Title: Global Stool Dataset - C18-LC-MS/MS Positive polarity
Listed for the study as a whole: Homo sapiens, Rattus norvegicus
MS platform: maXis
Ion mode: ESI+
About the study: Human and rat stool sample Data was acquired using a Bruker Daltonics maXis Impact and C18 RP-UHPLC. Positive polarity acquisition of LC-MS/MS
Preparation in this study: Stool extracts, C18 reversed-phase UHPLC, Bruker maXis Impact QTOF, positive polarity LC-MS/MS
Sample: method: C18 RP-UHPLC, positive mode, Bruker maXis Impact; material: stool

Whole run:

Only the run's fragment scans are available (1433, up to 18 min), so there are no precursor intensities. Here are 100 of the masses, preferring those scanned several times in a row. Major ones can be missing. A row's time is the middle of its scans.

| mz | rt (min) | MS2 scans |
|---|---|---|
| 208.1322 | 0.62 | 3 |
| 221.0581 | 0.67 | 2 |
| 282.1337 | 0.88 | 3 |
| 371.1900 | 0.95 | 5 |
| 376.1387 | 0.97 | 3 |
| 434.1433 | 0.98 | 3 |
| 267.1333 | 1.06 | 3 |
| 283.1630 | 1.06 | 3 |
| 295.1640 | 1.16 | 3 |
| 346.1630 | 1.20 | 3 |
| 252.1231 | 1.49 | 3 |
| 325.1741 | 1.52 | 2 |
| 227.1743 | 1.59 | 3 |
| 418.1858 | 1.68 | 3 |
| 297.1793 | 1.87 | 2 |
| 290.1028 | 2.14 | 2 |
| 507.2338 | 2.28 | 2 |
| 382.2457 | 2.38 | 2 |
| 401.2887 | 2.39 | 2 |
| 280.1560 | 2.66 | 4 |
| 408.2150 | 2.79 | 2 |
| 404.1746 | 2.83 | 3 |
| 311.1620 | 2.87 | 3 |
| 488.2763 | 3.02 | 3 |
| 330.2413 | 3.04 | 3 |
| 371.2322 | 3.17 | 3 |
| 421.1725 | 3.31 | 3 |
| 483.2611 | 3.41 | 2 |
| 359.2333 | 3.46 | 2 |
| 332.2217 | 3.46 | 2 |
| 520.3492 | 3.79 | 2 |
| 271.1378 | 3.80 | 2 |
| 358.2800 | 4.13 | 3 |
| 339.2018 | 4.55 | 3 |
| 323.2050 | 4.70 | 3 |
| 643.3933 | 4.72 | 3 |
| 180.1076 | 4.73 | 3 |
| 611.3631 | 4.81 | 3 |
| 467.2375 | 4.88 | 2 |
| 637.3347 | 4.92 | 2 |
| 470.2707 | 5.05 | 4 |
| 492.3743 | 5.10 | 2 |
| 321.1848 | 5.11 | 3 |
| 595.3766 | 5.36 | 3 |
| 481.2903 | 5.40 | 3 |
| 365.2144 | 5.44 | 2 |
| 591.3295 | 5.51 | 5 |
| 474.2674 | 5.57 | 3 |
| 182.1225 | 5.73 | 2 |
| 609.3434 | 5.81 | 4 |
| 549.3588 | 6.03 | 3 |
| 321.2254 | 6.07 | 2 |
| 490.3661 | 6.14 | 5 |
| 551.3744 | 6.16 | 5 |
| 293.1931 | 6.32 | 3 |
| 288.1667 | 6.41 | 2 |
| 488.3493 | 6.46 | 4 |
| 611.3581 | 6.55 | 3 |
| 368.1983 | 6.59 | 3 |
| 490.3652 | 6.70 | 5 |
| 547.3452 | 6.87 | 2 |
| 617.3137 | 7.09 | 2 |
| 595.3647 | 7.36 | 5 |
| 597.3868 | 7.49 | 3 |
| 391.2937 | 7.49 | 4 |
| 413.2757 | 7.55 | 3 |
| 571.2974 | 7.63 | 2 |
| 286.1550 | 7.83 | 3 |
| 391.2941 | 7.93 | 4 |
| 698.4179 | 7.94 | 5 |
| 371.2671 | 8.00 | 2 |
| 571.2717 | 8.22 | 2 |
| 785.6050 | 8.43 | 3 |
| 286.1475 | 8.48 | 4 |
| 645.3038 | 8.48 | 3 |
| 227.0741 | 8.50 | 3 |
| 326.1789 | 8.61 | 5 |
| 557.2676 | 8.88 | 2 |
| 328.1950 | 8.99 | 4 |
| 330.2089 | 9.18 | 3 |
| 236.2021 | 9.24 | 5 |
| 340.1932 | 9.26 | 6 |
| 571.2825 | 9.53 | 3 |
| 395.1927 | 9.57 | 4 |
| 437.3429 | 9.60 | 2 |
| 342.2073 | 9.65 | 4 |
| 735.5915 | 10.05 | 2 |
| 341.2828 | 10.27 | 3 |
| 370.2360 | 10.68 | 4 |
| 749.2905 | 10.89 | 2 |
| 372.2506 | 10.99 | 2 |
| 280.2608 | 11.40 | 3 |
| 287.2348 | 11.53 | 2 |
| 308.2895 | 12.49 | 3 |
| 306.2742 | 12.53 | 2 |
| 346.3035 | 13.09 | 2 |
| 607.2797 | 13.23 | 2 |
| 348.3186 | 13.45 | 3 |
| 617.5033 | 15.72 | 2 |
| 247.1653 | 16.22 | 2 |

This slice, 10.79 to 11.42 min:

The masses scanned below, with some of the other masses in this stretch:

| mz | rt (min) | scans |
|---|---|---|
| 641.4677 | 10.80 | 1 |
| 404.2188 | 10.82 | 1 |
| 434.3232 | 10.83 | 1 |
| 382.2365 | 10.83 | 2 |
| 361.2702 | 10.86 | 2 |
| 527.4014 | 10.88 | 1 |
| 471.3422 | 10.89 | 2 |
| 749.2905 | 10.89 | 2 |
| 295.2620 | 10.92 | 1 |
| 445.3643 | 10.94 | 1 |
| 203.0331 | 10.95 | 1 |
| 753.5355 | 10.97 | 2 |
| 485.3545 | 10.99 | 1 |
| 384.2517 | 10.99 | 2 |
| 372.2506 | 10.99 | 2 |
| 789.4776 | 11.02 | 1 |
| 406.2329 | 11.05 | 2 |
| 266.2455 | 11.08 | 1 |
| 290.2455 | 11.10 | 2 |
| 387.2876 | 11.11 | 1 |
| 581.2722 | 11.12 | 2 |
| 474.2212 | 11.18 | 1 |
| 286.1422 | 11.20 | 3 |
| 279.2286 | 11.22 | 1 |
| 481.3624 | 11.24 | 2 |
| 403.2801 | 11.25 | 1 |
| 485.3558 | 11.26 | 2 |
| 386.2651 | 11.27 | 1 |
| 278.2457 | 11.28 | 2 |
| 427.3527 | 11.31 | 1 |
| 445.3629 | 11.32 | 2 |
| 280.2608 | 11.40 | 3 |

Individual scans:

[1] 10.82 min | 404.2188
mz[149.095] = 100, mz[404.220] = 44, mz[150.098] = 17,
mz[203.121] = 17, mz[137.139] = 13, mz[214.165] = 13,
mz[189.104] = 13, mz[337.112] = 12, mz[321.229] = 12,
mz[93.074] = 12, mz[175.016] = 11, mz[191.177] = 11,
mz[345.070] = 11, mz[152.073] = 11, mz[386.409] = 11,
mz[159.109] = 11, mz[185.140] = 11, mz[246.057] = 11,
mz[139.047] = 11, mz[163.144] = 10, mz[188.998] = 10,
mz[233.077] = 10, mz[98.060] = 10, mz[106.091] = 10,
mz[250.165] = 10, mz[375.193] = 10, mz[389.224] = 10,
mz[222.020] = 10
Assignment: The ion is C24H31NNaO3+. Another ion of the same compound would help confirm this. Some main peaks are unassigned, so the spectrum may be mixed.

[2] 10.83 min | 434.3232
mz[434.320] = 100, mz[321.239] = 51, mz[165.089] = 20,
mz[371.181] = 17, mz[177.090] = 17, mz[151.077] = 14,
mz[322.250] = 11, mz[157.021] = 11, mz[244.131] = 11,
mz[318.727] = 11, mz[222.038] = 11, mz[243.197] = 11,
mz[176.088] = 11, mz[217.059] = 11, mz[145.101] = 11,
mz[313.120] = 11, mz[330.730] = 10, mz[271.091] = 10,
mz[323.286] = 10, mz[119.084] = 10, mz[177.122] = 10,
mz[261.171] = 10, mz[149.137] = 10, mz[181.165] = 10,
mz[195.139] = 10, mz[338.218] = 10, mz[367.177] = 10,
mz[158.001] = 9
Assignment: Small ions: 145.101 C11H13+. No confident formula. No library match.

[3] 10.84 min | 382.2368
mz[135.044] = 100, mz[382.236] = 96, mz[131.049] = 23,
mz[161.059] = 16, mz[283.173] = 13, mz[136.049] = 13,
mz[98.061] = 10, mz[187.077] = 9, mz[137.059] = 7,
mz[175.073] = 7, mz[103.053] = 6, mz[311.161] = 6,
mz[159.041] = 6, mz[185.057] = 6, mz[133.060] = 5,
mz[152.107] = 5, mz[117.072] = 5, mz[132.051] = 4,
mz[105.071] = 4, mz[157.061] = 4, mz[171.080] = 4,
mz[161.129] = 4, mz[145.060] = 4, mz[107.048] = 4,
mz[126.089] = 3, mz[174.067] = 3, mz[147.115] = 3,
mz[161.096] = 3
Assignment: Tentatively O=C(C=CC=CCCCCCCC=Cc1ccc2c(c1)OCO2)N1CCCC1 or a related isomer (C24H31NO3, [M+H]+). (p = 0.58). Class: Benzodioxoles.
Fragment ions:
98.061: C5H8NO+
103.053: C8H7+
105.071: C8H9+
131.049: C9H7O+
135.044: C8H7O2+
137.059: C8H9O2+
152.107: C9H14NO+
161.059: C10H9O2+
311.161: C20H23O3+ (loss of C4H9N)
382.236: C24H32NO3+ (precursor)

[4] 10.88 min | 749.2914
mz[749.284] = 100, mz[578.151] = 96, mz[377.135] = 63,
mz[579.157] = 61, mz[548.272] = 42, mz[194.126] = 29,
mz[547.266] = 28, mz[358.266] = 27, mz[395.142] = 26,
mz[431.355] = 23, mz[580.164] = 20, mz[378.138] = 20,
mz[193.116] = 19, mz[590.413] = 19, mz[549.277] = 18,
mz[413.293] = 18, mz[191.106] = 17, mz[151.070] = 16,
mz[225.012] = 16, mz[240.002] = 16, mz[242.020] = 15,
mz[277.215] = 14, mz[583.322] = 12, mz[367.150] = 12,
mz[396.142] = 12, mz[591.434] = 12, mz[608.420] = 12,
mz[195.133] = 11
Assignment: Likely formula C42H46O11 ([M+Na]+, ion C42H46NaO11+). (p = 0.75). Class: Coumarins and derivatives.
Structure candidates for C42H46O11 [M+Na]+, most likely first:
CC(=CCOc1c2c(cc3occc13)OC1(C=C2)OC(CCC(C)=CCOc2c3ccoc3cc3oc(=O)ccc23)C(C)(C)O1)CCC(O)C(C)(C)O 37%
Paradisin A, CC(=CCOc1c2ccoc2cc2oc(=O)ccc12)CCC(OC(C)(C)C(O)CCC(C)=CCOc1c2ccoc2cc2oc(=O)ccc12)C(C)(C)O 19%
CC(=CCOc1c2c(cc3ccoc13)OC1(C=C2)OC(CCC(C)=CCOc2c3ccoc3cc3oc(=O)ccc23)C(C)(C)O1)CCC(O)C(C)(C)O 4%
something else 40%
Fragment ions:
191.106: C12H15O2+
579.157: C32H28NaO9+
749.284: C42H46NaO11+ (precursor)

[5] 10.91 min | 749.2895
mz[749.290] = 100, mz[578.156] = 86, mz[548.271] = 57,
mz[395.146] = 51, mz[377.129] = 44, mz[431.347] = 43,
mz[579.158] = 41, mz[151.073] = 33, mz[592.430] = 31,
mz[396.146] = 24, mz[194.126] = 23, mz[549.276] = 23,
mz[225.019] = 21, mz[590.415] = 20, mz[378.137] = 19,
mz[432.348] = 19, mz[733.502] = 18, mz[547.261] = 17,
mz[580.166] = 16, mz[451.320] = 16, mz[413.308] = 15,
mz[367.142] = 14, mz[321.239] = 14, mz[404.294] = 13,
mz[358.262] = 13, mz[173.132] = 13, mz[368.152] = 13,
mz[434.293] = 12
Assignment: Likely formula C42H46O11 ([M+Na]+, ion C42H46NaO11+). This scan alone may not settle the call. (p = 0.74).
Structure candidates for C42H46O11 [M+Na]+, most likely first:
CC(=CCOc1c2c(cc3occc13)OC1(C=C2)OC(CCC(C)=CCOc2c3ccoc3cc3oc(=O)ccc23)C(C)(C)O1)CCC(O)C(C)(C)O 27%
Paradisin A, CC(=CCOc1c2ccoc2cc2oc(=O)ccc12)CCC(OC(C)(C)C(O)CCC(C)=CCOc1c2ccoc2cc2oc(=O)ccc12)C(C)(C)O 13%
CC(=CCOc1c2c(cc3ccoc13)OC1(C=C2)OC(CCC(C)=CCOc2c3ccoc3cc3oc(=O)ccc23)C(C)(C)O1)CCC(O)C(C)(C)O 3%
something else 57%
Fragment ions:
151.073: C7H12NaO2+
173.132: C13H17+
321.239: C18H34NaO3+
749.290: C42H46NaO11+ (precursor)

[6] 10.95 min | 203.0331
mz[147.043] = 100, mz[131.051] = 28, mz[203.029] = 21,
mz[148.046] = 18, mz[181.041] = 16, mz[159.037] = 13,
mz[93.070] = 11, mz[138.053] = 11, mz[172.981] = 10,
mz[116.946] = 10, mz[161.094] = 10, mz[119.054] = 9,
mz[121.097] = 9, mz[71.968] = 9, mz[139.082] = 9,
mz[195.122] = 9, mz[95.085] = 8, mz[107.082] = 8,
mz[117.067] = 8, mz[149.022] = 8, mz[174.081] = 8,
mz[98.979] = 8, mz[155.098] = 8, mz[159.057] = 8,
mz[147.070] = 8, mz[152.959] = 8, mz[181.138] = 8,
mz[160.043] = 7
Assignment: The ion is C11H7O4+.

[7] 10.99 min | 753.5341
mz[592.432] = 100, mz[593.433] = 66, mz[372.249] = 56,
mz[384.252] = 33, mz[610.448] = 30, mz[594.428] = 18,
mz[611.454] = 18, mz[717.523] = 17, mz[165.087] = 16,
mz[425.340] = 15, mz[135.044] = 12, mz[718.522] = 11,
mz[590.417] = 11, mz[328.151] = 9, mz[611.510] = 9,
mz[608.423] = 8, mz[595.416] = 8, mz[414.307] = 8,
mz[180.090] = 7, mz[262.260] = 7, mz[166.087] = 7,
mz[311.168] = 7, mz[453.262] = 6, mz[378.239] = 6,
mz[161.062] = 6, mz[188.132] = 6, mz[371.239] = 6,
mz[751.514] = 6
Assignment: Candidate ion formulas, none certain: C38H78N2O10P+ 0.15; C45H73N2O7+ 0.10. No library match.

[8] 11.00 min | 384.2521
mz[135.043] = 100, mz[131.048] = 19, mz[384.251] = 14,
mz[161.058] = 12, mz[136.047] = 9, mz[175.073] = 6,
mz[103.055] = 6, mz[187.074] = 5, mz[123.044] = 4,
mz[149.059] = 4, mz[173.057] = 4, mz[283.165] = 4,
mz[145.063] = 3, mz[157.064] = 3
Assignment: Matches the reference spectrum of guineensine. Formula C24H33NO3, ion [M+H]+, structure CC(C)CNC(=O)C=CC=CCCCCCCC=Cc1ccc2c(c1)OCO2. Branching and double-bond position are not determined by this spectrum.
Fragment ions:
103.055: C8H7+
123.044: C7H7O2+
131.048: C9H7O+
135.043: C8H7O2+
149.059: C9H9O2+
157.064: C11H9O+
161.058: C10H9O2+
187.074: C12H11O2+
384.251: C24H34NO3+ (precursor)

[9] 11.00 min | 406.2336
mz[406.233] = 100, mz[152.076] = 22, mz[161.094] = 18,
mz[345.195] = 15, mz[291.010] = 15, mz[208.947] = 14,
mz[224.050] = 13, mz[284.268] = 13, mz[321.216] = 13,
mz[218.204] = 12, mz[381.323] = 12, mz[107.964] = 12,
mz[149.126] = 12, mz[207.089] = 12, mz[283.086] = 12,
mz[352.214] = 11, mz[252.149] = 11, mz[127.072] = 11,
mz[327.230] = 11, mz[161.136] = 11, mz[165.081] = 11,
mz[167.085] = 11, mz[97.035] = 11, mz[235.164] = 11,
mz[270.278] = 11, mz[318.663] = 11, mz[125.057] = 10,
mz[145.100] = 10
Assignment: Elutes with scan 8, and together they fit one molecule, C24H33NO3, as [M+H]+ there and [M+Na]+ here. The ion is then C24H33NNaO3+.

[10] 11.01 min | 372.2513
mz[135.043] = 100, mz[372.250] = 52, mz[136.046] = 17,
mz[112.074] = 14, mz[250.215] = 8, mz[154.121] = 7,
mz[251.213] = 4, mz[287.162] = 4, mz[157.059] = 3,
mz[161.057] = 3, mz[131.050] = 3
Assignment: Likely formula C23H33NO3 ([M+H]+, ion C23H34NO3+). (p = 0.94).
Structure candidates for C23H33NO3 [M+H]+, most likely first:
11-(1,3-benzodioxol-5-yl)-1-piperidin-1-ylundec-10-en-1-one, O=C(CCCCCCCCC=Cc1ccc2c(c1)OCO2)N1CCCCC1 (in silico) 22%
something else 78%
Fragment ions:
112.074: C6H10NO+
135.043: C8H7O2+
154.121: C9H16NO+
250.215: C16H28NO+
372.250: C23H34NO3+ (precursor)

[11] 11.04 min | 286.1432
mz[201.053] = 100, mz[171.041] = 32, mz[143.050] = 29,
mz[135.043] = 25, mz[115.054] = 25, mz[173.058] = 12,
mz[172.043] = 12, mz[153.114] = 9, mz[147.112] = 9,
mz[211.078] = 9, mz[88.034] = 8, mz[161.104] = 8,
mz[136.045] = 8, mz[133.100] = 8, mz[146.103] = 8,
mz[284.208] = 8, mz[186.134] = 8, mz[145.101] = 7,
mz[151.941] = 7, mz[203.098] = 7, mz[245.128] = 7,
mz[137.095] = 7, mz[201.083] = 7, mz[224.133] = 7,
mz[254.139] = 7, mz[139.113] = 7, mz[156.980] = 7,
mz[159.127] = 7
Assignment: The ion is C17H20NO3+. (p = 1.00).
Fragment ions:
115.054: C9H7+
133.100: C10H13+
135.043: C8H7O2+
137.095: C9H13O+
143.050: C10H7O+
145.101: C11H13+
173.058: C11H9O2+
201.053: C12H9O3+ (loss of C5H11N)

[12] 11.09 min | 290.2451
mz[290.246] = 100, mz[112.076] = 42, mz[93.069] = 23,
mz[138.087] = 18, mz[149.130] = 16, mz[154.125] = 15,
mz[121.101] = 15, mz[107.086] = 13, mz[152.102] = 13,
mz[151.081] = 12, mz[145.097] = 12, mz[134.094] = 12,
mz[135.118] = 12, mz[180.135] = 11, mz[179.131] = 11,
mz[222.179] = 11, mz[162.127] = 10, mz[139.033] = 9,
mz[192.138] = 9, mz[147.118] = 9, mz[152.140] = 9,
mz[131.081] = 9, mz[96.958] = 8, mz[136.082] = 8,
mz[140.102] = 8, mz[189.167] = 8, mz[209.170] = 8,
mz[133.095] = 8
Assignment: Small ions: 162.127 C11H16N+, 121.101 C9H13+, 93.069 C7H9+. No confident formula. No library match.

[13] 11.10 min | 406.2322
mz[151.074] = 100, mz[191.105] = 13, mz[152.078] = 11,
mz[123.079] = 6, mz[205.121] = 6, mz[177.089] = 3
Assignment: Comes out with scan 8, and together they fit one molecule, C24H33NO3, as [M+H]+ there and [M+Na]+ here. Without that clue: Candidate ion formulas, none certain: C21H32N3O5+ 0.11. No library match.

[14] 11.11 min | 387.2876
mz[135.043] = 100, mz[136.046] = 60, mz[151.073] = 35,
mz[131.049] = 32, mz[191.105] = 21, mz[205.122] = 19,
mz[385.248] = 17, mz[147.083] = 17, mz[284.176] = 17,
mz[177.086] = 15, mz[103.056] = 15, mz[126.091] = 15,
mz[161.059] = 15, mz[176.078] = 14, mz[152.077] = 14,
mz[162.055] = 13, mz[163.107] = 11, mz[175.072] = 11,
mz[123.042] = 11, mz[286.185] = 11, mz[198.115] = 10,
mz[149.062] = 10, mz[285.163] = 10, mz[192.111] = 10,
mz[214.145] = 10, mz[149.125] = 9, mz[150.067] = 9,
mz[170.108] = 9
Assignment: Tentative composition C25H39O3+. This scan alone may not settle the call. Some main peaks are unassigned, so the spectrum may be mixed.

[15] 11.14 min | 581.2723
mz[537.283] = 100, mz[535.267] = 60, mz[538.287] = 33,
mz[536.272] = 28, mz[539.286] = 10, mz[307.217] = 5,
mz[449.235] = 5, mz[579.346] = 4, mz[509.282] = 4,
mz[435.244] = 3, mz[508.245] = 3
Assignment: Likely formula C34H36N4O5 ([M+H]+, ion C34H37N4O5+). (p = 0.91).
Structure candidates for C34H36N4O5 [M+H]+, most likely first:
C=Cc1c2[nH]c(c1C)C=C1NC(=C3c4[nH]c(c(C)c4C(=O)C3C(=O)O)C=c3[nH]c(c(C)c3CC)=C2)C(CCC(=O)O)C1C 44%
C=Cc1c(C)c2cc3nc(c(CC(=O)O)c4[nH]c(cc5nc(cc1[nH]2)C(C)=C5CC)c(C)c4C(=O)O)C(CCC=O)C3C 8%
CCC1=C(C)c2cc3nc(cc4[nH]c(c5c6[nH]c(cc1n2)c(C)c6C(=O)OC5=O)C(CCC(=O)O)C4C)C(C)=C3C(C)C 8%
something else 40%
Fragment ions:
307.217: C21H27N2+
449.235: C29H29N4O+
535.267: C33H35N4O3+ (loss of CH2O2)
537.283: C33H37N4O3+ (loss of CO2)

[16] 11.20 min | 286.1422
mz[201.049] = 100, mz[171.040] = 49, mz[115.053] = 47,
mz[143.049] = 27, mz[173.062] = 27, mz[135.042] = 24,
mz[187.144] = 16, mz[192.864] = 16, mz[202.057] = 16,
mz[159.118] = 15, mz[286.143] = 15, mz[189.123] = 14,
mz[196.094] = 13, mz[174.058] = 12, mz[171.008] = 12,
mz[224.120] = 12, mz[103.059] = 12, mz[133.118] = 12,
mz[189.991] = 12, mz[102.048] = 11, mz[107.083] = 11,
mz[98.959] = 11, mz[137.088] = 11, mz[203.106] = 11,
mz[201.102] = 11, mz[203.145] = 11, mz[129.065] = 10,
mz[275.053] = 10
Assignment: The ion is C17H20NO3+. Some main peaks are unassigned, so the spectrum may be mixed.

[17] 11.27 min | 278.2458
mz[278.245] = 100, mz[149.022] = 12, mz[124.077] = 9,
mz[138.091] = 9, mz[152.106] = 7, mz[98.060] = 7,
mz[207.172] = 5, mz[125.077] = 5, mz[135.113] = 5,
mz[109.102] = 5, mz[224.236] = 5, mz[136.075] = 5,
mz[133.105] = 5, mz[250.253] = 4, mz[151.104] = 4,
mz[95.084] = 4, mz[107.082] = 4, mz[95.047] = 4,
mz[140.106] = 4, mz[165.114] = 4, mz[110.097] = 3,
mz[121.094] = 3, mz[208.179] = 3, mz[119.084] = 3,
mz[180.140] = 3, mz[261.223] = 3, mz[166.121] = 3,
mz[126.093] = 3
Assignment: Tentative composition C16H33NNaO+. Another ion of the same compound would help confirm this.

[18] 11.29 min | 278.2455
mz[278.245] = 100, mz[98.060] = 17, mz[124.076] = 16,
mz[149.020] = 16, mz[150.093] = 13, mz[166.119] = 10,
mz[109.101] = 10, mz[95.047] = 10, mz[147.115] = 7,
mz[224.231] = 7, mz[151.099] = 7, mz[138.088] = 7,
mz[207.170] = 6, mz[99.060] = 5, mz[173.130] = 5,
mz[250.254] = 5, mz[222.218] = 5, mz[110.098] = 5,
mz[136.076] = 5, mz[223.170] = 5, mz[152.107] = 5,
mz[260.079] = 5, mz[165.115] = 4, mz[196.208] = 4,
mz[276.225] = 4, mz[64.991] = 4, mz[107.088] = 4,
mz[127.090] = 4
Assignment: Tentative composition C16H33NNaO+. Another ion of the same compound would help confirm this.

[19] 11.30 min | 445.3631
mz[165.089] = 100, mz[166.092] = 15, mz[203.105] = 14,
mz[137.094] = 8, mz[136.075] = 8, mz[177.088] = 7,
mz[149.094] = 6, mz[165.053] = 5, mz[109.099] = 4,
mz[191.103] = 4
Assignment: Likely formula C29H48O3 ([M+H]+, ion C29H49O3+). This scan alone may not settle the call. (p = 0.75).
Structure candidates for C29H48O3 [M+H]+, most likely first:
Cc1c(C)c2c(c(C)c1O)CC(=O)C(C)(CCCC(C)CCCC(C)CCCC(C)C)O2 12%
Cc1c(C)c2c(c(C)c1O)CCC(C)(C(=O)CCC(C)CCCC(C)CCCC(C)C)O2 (in silico) 6%
CC(=CCc1c(C)c(O)c(C)c(C)c1O)C(=O)CCC(C)CCCC(C)CCCC(C)C 3%
something else 79%
Fragment ions:
149.094: C10H13O+
165.053: C9H9O3+
165.089: C10H13O2+
203.105: C13H15O2+

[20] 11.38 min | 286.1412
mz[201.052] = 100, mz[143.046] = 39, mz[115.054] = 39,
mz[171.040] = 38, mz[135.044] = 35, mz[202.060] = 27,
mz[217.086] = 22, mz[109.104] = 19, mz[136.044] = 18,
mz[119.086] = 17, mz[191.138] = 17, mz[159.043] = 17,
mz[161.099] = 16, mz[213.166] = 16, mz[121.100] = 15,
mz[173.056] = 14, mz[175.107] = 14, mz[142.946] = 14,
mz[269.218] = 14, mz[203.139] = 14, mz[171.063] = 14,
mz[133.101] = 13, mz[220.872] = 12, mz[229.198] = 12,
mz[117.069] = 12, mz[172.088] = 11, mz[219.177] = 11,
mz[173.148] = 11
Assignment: Tentative composition C17H20NO3+. Some main peaks are unassigned, so the spectrum may be mixed.

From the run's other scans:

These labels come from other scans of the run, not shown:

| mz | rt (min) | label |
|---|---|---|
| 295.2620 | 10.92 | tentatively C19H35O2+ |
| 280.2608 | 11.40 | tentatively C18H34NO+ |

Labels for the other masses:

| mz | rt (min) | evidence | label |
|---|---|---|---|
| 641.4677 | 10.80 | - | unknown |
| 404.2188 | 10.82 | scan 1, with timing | probably [M+Na]+ of the molecule that gives 382.2365 (tentatively O=C(C=CC=CCCCCCCC=Cc1ccc2c(c1)OCO2)N1CCCC1 or an isomer) |
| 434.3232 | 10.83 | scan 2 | unknown |
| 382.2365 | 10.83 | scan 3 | tentatively O=C(C=CC=CCCCCCCC=Cc1ccc2c(c1)OCO2)N1CCCC1 or an isomer, C24H31NO3 [M+H]+ |
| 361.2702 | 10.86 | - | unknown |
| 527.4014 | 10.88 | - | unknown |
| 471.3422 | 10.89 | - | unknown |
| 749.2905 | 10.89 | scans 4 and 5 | probably C42H46O11 [M+Na]+ |
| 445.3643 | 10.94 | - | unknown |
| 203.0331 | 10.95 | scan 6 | probably C11H7O4+ |
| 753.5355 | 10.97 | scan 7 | unknown |
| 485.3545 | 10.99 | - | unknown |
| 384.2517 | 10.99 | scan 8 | putatively guineensine or an isomer, C24H33NO3 [M+H]+ |
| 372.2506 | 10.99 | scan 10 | probably C23H33NO3 [M+H]+ |
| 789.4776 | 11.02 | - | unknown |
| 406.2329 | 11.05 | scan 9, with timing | probably [M+Na]+ of the molecule that gives 384.2517 (putatively guineensine or an isomer) |
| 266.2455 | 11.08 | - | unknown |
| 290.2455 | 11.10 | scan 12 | unknown |
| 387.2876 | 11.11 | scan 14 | tentatively C25H39O3+ (the spectrum may be mixed) |
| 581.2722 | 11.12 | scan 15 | probably C34H36N4O5 [M+H]+ |
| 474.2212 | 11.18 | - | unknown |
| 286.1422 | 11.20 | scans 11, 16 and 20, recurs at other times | C17H20NO3+ (perhaps background, or a peak's tail) |
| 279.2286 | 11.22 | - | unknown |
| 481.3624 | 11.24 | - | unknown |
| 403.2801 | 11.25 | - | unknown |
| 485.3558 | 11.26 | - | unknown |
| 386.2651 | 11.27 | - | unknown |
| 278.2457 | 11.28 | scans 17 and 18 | tentatively C16H33NNaO+ |
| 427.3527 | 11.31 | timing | probably [M+H-H2O]+ of the molecule that gives 445.3629 (C29H48O3) |
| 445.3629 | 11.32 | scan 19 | probably C29H48O3 [M+H]+ |

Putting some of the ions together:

- At 10.83 min, 2 masses probably come from one molecule, tentatively O=C(C=CC=CCCCCCCC=Cc1ccc2c(c1)OCO2)N1CCCC1 or an isomer (C24H31NO3): 382.2365 [M+H]+ and 404.2188 [M+Na]+.
- At 10.99 min, 2 masses probably come from one molecule, putatively guineensine or an isomer (C24H33NO3): 384.2517 [M+H]+ and 406.2329 [M+Na]+.
- At 11.32 min, 2 masses probably come from one molecule, C29H48O3: 445.3629 [M+H]+ and 427.3527 [M+H-H2O]+.